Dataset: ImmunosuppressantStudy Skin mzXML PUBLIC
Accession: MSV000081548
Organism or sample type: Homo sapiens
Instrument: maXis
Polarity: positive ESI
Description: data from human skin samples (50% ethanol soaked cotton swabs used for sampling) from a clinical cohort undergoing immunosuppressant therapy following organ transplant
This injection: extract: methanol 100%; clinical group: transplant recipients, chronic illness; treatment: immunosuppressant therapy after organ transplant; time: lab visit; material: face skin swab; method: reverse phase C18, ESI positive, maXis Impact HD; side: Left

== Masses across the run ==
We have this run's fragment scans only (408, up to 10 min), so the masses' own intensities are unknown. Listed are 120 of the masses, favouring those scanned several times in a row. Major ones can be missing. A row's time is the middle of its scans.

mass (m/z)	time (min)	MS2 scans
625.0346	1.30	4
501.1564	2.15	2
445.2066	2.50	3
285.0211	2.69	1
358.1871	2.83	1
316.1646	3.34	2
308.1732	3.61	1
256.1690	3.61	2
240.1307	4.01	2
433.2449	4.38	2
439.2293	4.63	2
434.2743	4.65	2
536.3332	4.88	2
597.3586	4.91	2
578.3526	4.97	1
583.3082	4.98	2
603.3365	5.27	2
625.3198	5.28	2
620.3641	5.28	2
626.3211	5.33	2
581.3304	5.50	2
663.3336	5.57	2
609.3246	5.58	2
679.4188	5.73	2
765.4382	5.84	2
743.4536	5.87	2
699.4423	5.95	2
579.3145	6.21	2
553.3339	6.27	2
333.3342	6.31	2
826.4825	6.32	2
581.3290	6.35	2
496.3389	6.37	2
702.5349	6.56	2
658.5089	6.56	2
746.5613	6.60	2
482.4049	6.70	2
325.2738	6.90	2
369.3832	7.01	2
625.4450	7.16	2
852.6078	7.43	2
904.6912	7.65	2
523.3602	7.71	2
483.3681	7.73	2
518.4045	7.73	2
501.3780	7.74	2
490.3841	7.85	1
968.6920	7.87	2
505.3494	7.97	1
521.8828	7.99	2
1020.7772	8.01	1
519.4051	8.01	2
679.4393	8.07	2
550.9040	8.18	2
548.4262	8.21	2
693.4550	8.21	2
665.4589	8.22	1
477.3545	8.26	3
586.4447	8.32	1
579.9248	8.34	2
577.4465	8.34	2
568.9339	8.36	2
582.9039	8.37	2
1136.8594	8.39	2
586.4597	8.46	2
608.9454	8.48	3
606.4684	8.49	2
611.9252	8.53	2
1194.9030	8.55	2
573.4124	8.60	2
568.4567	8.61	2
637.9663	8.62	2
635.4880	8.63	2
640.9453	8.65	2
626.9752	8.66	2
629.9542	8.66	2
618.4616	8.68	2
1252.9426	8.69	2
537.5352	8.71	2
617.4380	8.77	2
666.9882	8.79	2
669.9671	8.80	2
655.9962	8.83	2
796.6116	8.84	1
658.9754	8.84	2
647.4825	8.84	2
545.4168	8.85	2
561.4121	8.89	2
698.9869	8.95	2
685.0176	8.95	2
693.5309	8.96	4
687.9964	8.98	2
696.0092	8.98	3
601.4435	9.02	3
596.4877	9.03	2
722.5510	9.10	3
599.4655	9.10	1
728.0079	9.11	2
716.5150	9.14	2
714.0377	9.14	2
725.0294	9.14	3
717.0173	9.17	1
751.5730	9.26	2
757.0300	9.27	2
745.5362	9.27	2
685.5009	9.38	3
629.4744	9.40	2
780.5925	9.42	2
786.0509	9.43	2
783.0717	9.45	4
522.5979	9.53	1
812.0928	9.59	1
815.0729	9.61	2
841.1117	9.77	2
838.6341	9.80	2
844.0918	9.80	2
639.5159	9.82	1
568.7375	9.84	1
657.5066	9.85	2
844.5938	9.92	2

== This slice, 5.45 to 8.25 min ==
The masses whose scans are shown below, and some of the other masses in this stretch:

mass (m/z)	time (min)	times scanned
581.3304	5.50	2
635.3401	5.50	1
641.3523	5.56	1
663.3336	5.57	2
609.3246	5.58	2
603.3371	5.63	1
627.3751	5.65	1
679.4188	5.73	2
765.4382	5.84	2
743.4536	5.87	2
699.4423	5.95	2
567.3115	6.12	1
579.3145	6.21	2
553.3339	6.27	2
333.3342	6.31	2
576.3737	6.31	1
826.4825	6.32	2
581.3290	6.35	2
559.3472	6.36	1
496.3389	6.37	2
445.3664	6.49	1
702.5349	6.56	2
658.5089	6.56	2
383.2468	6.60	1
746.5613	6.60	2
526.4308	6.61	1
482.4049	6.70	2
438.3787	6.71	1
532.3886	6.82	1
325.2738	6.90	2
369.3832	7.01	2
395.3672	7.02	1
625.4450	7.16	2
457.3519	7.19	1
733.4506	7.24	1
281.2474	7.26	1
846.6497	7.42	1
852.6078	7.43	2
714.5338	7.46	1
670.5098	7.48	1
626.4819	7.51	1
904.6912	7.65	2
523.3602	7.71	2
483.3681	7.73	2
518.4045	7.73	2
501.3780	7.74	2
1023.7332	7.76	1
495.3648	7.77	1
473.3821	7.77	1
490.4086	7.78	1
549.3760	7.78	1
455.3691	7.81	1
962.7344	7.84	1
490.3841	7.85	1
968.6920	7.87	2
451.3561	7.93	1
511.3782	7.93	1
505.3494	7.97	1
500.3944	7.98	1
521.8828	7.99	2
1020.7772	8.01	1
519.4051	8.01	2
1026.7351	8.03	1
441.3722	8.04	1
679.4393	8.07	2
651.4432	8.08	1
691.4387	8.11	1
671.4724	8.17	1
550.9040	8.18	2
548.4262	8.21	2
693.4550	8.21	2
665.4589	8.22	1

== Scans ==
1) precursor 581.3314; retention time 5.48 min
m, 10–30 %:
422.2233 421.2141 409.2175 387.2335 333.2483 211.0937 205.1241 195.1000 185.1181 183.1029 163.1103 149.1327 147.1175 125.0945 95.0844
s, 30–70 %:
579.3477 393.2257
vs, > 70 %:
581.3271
Low-mass fragments fit 149.1327 C11H17+, 147.1175 C11H15+.

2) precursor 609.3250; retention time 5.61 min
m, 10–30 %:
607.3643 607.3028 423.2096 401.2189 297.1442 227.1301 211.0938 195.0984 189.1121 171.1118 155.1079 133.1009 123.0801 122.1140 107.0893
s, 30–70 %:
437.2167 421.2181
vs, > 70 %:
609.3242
Tentative composition C30H50NaO11+. Another ion of the same compound would help confirm this.

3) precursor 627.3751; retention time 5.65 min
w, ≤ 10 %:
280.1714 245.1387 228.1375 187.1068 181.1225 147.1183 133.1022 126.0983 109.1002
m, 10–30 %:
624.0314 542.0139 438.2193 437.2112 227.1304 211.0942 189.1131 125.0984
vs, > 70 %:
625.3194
Low-mass fragments fit 133.1022 C10H13+.

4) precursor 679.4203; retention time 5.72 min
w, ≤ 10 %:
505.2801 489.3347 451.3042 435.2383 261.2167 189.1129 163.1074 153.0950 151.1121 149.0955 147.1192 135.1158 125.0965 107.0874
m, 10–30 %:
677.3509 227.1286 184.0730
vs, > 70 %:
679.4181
Low-mass fragments fit 163.1074 C6H15N2O3+, 151.1121 C10H15O+, 125.0965 C8H13O+.

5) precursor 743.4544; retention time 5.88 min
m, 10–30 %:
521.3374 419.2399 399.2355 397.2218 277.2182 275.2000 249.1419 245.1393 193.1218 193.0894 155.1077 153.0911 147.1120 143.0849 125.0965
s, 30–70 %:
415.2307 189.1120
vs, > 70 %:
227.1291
Low-mass fragments fit 155.1077 C9H15O2+, 147.1120 C6H15N2O2+, 143.0849 C11H11+, 125.0965 C8H13O+.

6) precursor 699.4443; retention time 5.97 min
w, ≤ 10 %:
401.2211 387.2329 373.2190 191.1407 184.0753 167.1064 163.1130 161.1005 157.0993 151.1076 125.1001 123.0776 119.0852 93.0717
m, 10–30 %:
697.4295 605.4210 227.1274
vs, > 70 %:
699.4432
Low-mass fragments fit 151.1076 C5H15N2O3+, 119.0852 C9H11+.

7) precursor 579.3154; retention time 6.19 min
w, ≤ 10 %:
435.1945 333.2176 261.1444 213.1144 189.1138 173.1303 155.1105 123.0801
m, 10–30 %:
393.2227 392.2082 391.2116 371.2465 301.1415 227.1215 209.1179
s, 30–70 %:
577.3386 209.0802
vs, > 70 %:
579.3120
Unassigned.

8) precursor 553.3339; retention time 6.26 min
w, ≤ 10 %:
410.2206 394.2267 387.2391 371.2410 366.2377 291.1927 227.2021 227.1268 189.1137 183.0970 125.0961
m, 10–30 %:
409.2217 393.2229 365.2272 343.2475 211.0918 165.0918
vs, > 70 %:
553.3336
Ion formula C28H50NaO9+; adduct and structure open. Another ion of the same compound would help confirm this.

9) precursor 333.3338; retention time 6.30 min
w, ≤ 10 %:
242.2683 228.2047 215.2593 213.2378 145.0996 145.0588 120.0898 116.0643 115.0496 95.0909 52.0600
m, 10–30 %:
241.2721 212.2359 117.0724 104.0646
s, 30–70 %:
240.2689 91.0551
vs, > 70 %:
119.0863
Low-mass fragments fit 119.0863 C9H11+, 115.0496 C4H7N2O2+, 91.0551 C7H7+. Commonly read as 91.0551 (benzyl or tropylium), though other structures fit.

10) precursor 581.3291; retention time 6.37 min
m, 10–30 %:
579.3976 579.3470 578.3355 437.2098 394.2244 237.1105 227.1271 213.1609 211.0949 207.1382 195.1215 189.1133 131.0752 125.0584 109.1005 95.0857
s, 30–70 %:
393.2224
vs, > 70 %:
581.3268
Tentative composition C29H50NaO10+.
Fragment ions:
- 95.0857 C7H11+
- 109.1005 C8H13+
- 125.0584 C5H10NaO2+
- 189.1133 C9H17O4+
- 195.1215 C8H19O5+
- 207.1382 C13H19O2+
- 211.0949 C9H16NaO4+
- 227.1271 C12H19O4+
- 237.1105 C11H18NaO4+
- 393.2224 C20H34NaO6+
- 581.3268 C29H50NaO10+ precursor

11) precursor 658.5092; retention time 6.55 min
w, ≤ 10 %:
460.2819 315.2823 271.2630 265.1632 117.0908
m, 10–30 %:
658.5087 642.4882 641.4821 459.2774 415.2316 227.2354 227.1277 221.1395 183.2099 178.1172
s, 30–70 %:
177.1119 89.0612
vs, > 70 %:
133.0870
Tentatively C13-Alcohol-10-ethoxylate, CCCCCCCCCCCCCOCCOCCOCCOCCOCCOCCOCCOCCOCCOCCO or a related isomer (C33H68O11, [M+NH4]+). (p = 0.67). Likely class: Organooxygen compounds.
Fragment ions:
- 117.0908 C6H13O2+
- 133.0870 C6H13O3+
- 177.1119 C8H17O4+
- 183.2099 C13H27+
- 221.1395 C10H21O5+
- 227.1277 C12H19O4+
- 265.1632 C12H25O6+
- 271.2630 C17H35O2+
- 459.2774 C20H43O11+
- 641.4821 C33H69O11+ loss of NH3
- 658.5087 C33H72NO11+ precursor

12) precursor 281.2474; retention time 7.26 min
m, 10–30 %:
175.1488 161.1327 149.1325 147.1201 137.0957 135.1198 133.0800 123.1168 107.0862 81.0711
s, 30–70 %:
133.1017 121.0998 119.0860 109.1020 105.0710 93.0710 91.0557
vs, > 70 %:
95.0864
Tentatively the lipid FA 18:2 (C18H32O2, [M+H]+). (p = 0.55).
Fragment ions:
- 95.0864 C7H11+
- 105.0710 C8H9+
- 107.0862 C8H11+
- 109.1020 C8H13+
- 119.0860 C9H11+
- 123.1168 C9H15+
- 133.1017 C10H13+
- 137.0957 C9H13O+
- 149.1325 C11H17+

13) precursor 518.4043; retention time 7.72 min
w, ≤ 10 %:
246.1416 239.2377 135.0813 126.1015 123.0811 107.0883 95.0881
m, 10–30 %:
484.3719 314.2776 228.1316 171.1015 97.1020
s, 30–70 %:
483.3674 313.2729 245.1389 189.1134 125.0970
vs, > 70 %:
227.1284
Tentative composition C28H56NO7+.
Fragment ions:
- 97.1020 C7H13+
- 123.0811 C8H11O+
- 125.0970 C8H13O+
- 135.0813 C9H11O+
- 171.1015 C9H15O3+
- 189.1134 C9H17O4+
- 227.1284 C12H19O4+
- 239.2377 C16H31O+
- 245.1389 C12H21O5+
- 313.2729 C19H37O3+
- 483.3674 C28H51O6+ loss of H2O + NH3

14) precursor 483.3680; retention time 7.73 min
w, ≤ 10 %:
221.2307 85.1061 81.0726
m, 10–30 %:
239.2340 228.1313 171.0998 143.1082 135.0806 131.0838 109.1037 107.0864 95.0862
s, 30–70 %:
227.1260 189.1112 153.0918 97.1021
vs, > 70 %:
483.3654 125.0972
Tentative composition C28H51O6+. Possibly formed in the source.

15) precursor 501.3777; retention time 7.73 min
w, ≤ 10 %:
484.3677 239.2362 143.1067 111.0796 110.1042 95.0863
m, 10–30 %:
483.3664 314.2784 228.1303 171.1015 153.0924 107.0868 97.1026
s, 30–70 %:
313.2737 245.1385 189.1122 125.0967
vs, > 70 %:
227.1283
Tentative composition C28H53O7+.
Fragment ions:
- 95.0863 C7H11+
- 111.0796 C7H11O+
- 125.0967 C8H13O+
- 143.1067 C8H15O2+
- 171.1015 C9H15O3+
- 189.1122 C9H17O4+
- 227.1283 C12H19O4+
- 239.2362 C16H31O+
- 245.1385 C12H21O5+
- 313.2737 C19H37O3+
- 483.3664 C28H51O6+ loss of H2O

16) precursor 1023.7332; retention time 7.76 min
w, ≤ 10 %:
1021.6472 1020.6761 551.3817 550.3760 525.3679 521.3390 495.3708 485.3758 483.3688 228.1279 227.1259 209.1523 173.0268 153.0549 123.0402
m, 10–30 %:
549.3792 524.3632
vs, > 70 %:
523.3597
Tentative composition C56H104NaO14+. Some main peaks are unassigned, so the spectrum may be mixed.

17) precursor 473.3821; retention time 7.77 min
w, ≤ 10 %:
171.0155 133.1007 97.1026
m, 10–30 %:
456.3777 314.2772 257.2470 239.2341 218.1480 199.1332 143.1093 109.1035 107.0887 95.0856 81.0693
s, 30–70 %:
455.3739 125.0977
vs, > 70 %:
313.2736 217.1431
Tentative composition C27H53O6+.
Fragment ions:
- 81.0693 C6H9+
- 95.0856 C7H11+
- 133.1007 C10H13+
- 199.1332 C11H19O3+
- 217.1431 C11H21O4+
- 257.2470 C16H33O2+
- 313.2736 C19H37O3+
- 455.3739 C27H51O5+ loss of H2O

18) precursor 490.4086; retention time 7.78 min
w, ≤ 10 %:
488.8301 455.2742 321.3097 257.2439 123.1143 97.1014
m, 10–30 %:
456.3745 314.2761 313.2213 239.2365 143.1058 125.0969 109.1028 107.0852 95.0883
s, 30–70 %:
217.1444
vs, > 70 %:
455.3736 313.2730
Tentative composition C27H56NO6+.
Fragment ions:
- 97.1014 C7H13+
- 107.0852 C8H11+
- 125.0969 C8H13O+
- 143.1058 C8H15O2+
- 217.1444 C11H21O4+
- 239.2365 C16H31O+
- 313.2730 C19H37O3+
- 455.3736 C27H51O5+ loss of H2O + NH3

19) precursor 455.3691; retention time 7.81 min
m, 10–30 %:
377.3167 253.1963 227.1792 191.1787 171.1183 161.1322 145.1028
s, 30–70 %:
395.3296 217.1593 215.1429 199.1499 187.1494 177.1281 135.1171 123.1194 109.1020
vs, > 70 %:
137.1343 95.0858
Low-mass fragments fit 161.1322 C12H17+, 135.1171 C10H15+, 109.1020 C8H13+, 95.0858 C7H11+.

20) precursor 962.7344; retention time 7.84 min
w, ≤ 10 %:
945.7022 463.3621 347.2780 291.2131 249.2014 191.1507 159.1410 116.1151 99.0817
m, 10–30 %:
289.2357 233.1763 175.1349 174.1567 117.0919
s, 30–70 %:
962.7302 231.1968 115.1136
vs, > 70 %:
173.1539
Tentative composition C49H104NO16+. (p = 0.50).
Candidates for C49H100O16 [M+NH4]+, with the chance of each:
- CCCCOCC(C)OCC(C)OCC(C)OCC(C)OCC(C)OCC(C)OCC(C)OCC(C)OCC(C)OCC(C)OCC(C)OCC(C)OCC(C)OCC(C)OCC(C)O (in silico), p=0.13
- other, p=0.87
Fragment ions:
- 117.0919 C6H13O2+
- 173.1539 C10H21O2+
- 175.1349 C12H17N+•
- 231.1968 C13H27O3+
- 233.1763 C12H25O4+
- 289.2357 C16H33O4+
- 347.2780 C19H39O5+
- 463.3621 C25H51O7+
- 962.7302 C49H104NO16+ precursor

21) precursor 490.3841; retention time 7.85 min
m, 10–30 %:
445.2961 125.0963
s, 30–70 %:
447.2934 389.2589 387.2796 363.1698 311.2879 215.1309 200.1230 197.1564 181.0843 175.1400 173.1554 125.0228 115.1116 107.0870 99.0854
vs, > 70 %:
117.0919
Low-mass fragments fit 117.0919 C6H13O2+.

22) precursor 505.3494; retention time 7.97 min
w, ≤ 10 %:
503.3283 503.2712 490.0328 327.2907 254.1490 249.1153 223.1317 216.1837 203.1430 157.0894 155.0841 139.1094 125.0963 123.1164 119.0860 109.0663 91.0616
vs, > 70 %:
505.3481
Tentative composition C28H50NaO6+. A better scan would help confirm this. (p = 0.73).
Fragment ions:
- 119.0860 C9H11+
- 123.1164 C9H15+
- 125.0963 C8H13O+
- 139.1094 C7H16NaO+
- 203.1430 C14H19O+
- 327.2907 C20H39O3+
- 505.3481 C28H50NaO6+ precursor

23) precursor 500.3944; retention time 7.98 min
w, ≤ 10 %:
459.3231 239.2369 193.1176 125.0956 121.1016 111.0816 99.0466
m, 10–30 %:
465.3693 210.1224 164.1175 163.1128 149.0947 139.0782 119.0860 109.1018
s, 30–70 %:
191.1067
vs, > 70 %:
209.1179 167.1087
C28H54NO6+; most likely C28H50O6 as [M+NH4]+. No structure assigned. A better scan would help confirm this. (p = 0.70).
Fragment ions:
- 109.1018 C8H13+
- 119.0860 C9H11+
- 121.1016 C9H13+
- 125.0956 C8H13O+
- 163.1128 C11H15O+
- 191.1067 C12H15O2+
- 209.1179 C12H17O3+
- 239.2369 C16H31O+

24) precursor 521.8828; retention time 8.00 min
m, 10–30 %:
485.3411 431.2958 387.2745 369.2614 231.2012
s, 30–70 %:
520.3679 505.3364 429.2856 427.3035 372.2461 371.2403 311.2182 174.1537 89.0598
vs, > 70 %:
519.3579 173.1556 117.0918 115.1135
Low-mass fragments fit 117.0918 C6H13O2+, 89.0598 C4H9O2+. Commonly read as 89.0598 (polyethylene glycol unit), though other structures fit.

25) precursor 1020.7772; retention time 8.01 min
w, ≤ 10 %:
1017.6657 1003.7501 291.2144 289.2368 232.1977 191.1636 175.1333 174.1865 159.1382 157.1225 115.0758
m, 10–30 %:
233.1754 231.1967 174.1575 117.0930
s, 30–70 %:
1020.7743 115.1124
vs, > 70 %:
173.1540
Tentative composition C52H110NO17+. (p = 0.64).
Candidates for C52H106O17 [M+NH4]+, with the chance of each:
- CCCCOCC(C)OCC(C)OCC(C)OCC(C)OCC(C)OCC(C)OCC(C)OCC(C)OCC(C)OCC(C)OCC(C)OCC(C)OCC(C)OCC(C)OCC(C)OCC(C)O, p=0.48
- other, p=0.52
Fragment ions:
- 115.0758 C6H11O2+
- 115.1124 C7H15O+
- 159.1382 C9H19O2+
- 173.1540 C10H21O2+
- 175.1333 C9H19O3+
- 191.1636 C10H23O3+
- 231.1967 C13H27O3+
- 233.1754 C12H25O4+
- 289.2368 C16H33O4+
- 1020.7743 C52H110NO17+ precursor

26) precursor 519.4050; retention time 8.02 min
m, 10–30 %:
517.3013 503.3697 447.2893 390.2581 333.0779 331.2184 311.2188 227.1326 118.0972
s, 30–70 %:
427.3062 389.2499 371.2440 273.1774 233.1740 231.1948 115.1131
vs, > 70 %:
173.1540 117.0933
Tentative composition C32H55O5+. A better scan would help confirm this. Some main peaks are unassigned, so the spectrum may be mixed.

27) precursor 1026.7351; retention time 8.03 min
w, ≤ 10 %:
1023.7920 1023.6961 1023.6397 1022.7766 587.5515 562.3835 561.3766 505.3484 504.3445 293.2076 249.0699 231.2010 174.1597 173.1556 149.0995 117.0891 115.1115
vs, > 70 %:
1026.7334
Low-mass fragments fit 174.1597 C8H20N3O+.

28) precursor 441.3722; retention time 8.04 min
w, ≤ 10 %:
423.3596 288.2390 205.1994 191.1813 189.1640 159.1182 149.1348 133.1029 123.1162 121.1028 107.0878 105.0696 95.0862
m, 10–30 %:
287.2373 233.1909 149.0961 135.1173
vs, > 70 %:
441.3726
[M+H]+ of C30H48O2; best candidate, uncertain: 11-oxo-alpha-amyrin, CC1CCC2(C)CCC3(C)C(=CC(=O)C4C5(C)CCC(O)C(C)(C)C5CCC43C)C2C1C. (p = 0.70). Likely class: Prenol lipids.
Candidates for C30H48O2 [M+H]+, with the chance of each:
- 11-oxo-alpha-amyrin, CC1CCC2(C)CCC3(C)C(=CC(=O)C4C5(C)CCC(O)C(C)(C)C5CCC43C)C2C1C, p=0.70
- 11-oxo-beta-amyrin, CC1(C)CCC2(C)CCC3(C)C(=CC(=O)C4C5(C)CCC(O)C(C)(C)C5CCC43C)C2C1, p=0.16
- other, p=0.14
Fragment ions:
- 95.0862 C7H11+
- 105.0696 C8H9+
- 123.1162 C9H15+
- 135.1173 C10H15+
- 149.0961 C10H13O+
- 189.1640 C14H21+
- 233.1909 C16H25O+
- 287.2373 C20H31O+
- 423.3596 C30H47O+ loss of H2O
- 441.3726 C30H49O2+ precursor

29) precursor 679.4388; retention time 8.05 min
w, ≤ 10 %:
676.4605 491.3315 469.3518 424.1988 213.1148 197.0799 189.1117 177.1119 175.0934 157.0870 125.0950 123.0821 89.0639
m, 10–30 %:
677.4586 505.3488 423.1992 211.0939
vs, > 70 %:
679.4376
Tentative composition C36H64NaO10+. (p = 0.89). Likely class: Glycerolipids. Another ion of the same compound would help confirm this.
Fragment ions:
- 157.0870 C8H13O3+
- 189.1117 C9H17O4+
- 197.0799 C10H13O4+
- 211.0939 C9H16NaO4+
- 423.1992 C20H32NaO8+
- 491.3315 C27H48NaO6+
- 505.3488 C28H50NaO6+
- 679.4376 C36H64NaO10+ precursor

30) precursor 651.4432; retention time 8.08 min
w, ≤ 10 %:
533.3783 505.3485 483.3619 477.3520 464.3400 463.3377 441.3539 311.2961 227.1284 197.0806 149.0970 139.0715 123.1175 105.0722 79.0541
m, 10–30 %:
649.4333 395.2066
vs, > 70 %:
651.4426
Low-mass fragments fit 149.0970 C10H13O+, 123.1175 C9H15+, 79.0541 C6H7+.

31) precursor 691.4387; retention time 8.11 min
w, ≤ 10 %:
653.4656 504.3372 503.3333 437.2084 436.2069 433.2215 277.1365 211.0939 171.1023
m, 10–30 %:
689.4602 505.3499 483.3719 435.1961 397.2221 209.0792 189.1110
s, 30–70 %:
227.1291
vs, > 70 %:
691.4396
Tentative composition C37H64NaO10+.
Fragment ions:
- 171.1023 C9H15O3+
- 189.1110 C9H17O4+
- 209.0792 C9H14NaO4+
- 211.0939 C9H16NaO4+
- 227.1291 C12H19O4+
- 433.2215 C22H34NaO7+
- 436.2069 C21H33NaO8+•
- 503.3333 C28H48NaO6+
- 691.4396 C37H64NaO10+ precursor

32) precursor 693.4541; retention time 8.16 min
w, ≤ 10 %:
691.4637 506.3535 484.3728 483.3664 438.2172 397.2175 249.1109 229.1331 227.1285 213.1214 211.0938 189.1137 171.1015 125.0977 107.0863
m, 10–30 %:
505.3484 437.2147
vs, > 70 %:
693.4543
Tentative composition C37H66NaO10+.
Fragment ions:
- 107.0863 C8H11+
- 171.1015 C9H15O3+
- 211.0938 C9H16NaO4+
- 227.1285 C12H19O4+
- 397.2175 C19H34NaO7+
- 437.2147 C21H34NaO8+
- 505.3484 C28H50NaO6+
- 693.4543 C37H66NaO10+ precursor

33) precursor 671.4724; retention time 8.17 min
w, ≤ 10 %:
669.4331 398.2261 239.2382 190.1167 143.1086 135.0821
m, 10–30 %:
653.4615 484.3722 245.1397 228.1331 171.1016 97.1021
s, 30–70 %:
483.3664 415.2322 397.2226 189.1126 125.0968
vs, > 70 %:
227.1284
Tentative composition C37H67O10+.
Fragment ions:
- 97.1021 C7H13+
- 125.0968 C8H13O+
- 171.1016 C9H15O3+
- 189.1126 C9H17O4+
- 227.1284 C12H19O4+
- 239.2382 C16H31O+
- 245.1397 C12H21O5+
- 397.2226 C21H33O7+
- 415.2322 C21H35O8+
- 483.3664 C28H51O6+
- 653.4615 C37H65O9+ loss of H2O

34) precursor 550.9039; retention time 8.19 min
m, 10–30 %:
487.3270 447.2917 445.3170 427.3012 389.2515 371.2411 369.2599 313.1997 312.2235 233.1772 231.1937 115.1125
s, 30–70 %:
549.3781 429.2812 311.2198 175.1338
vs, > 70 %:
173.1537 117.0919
Low-mass fragments fit 117.0919 C6H13O2+, 115.1125 C7H15O+.

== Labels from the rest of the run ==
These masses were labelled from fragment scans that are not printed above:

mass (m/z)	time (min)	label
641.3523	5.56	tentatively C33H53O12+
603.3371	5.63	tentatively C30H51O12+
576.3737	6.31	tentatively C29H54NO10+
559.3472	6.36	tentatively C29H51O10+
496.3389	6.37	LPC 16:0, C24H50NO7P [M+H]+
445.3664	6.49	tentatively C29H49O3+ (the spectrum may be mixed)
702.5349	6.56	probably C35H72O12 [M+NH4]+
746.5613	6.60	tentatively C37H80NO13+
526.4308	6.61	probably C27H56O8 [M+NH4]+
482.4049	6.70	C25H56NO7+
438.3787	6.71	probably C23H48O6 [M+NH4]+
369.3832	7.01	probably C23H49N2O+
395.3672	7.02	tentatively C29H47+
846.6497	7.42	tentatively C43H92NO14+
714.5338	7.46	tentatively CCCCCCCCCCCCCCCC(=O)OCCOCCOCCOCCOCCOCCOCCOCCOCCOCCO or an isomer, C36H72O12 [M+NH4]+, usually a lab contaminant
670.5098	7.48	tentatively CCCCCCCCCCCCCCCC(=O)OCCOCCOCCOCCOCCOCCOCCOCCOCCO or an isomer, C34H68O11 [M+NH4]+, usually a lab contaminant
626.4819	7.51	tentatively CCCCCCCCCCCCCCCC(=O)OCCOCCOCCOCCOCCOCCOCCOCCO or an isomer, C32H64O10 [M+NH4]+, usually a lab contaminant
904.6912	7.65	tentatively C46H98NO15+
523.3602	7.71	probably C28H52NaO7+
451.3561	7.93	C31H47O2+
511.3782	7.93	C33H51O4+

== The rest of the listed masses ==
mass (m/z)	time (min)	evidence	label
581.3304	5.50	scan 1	unknown
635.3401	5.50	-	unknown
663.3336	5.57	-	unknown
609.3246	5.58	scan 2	tentatively C30H50NaO11+
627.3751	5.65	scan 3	unknown
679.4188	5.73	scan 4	unknown
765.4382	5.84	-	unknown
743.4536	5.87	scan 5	unknown
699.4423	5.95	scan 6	unknown
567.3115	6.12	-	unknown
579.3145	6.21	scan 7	unknown
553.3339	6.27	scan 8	probably C28H50NaO9+
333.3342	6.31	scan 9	unknown
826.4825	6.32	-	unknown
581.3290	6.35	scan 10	tentatively C29H50NaO10+
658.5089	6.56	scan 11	tentatively C13-Alcohol-10-ethoxylate or an isomer, C33H68O11 [M+NH4]+, usually a lab contaminant
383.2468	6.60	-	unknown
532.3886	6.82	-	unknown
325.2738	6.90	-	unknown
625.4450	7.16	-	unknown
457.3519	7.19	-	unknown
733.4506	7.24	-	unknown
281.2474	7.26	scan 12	tentatively FA 18:2, C18H32O2 [M+H]+
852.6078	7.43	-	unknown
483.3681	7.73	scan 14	tentatively C28H51O6+
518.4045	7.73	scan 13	tentatively C28H56NO7+
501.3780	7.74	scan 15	tentatively C28H53O7+
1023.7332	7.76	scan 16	tentatively C56H104NaO14+ (the spectrum may be mixed)
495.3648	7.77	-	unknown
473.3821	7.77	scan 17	tentatively C27H53O6+
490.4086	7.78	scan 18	tentatively C27H56NO6+
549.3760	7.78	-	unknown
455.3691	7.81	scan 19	unknown
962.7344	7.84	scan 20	tentatively C49H104NO16+
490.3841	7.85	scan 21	unknown
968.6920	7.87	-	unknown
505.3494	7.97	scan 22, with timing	probably [M+Na]+ of the molecule that gives 500.3944 (C28H50O6)
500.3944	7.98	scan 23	probably C28H50O6 [M+NH4]+
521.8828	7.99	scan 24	unknown
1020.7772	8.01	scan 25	tentatively C52H110NO17+
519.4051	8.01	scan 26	tentatively C32H55O5+ (the spectrum may be mixed)
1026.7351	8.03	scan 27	unknown
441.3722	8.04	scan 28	tentatively 11-oxo-alpha-amyrin, C30H48O2 [M+H]+
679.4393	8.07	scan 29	tentatively C36H64NaO10+
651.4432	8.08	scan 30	unknown
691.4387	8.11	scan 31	tentatively C37H64NaO10+
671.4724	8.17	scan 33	tentatively C37H67O10+
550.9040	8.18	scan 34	unknown
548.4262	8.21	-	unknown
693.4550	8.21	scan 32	tentatively C37H66NaO10+
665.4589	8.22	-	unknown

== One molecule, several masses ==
- At 7.98 min, 2 masses probably come from one molecule, C28H50O6: 500.3944 [M+NH4]+ and 505.3494 [M+Na]+.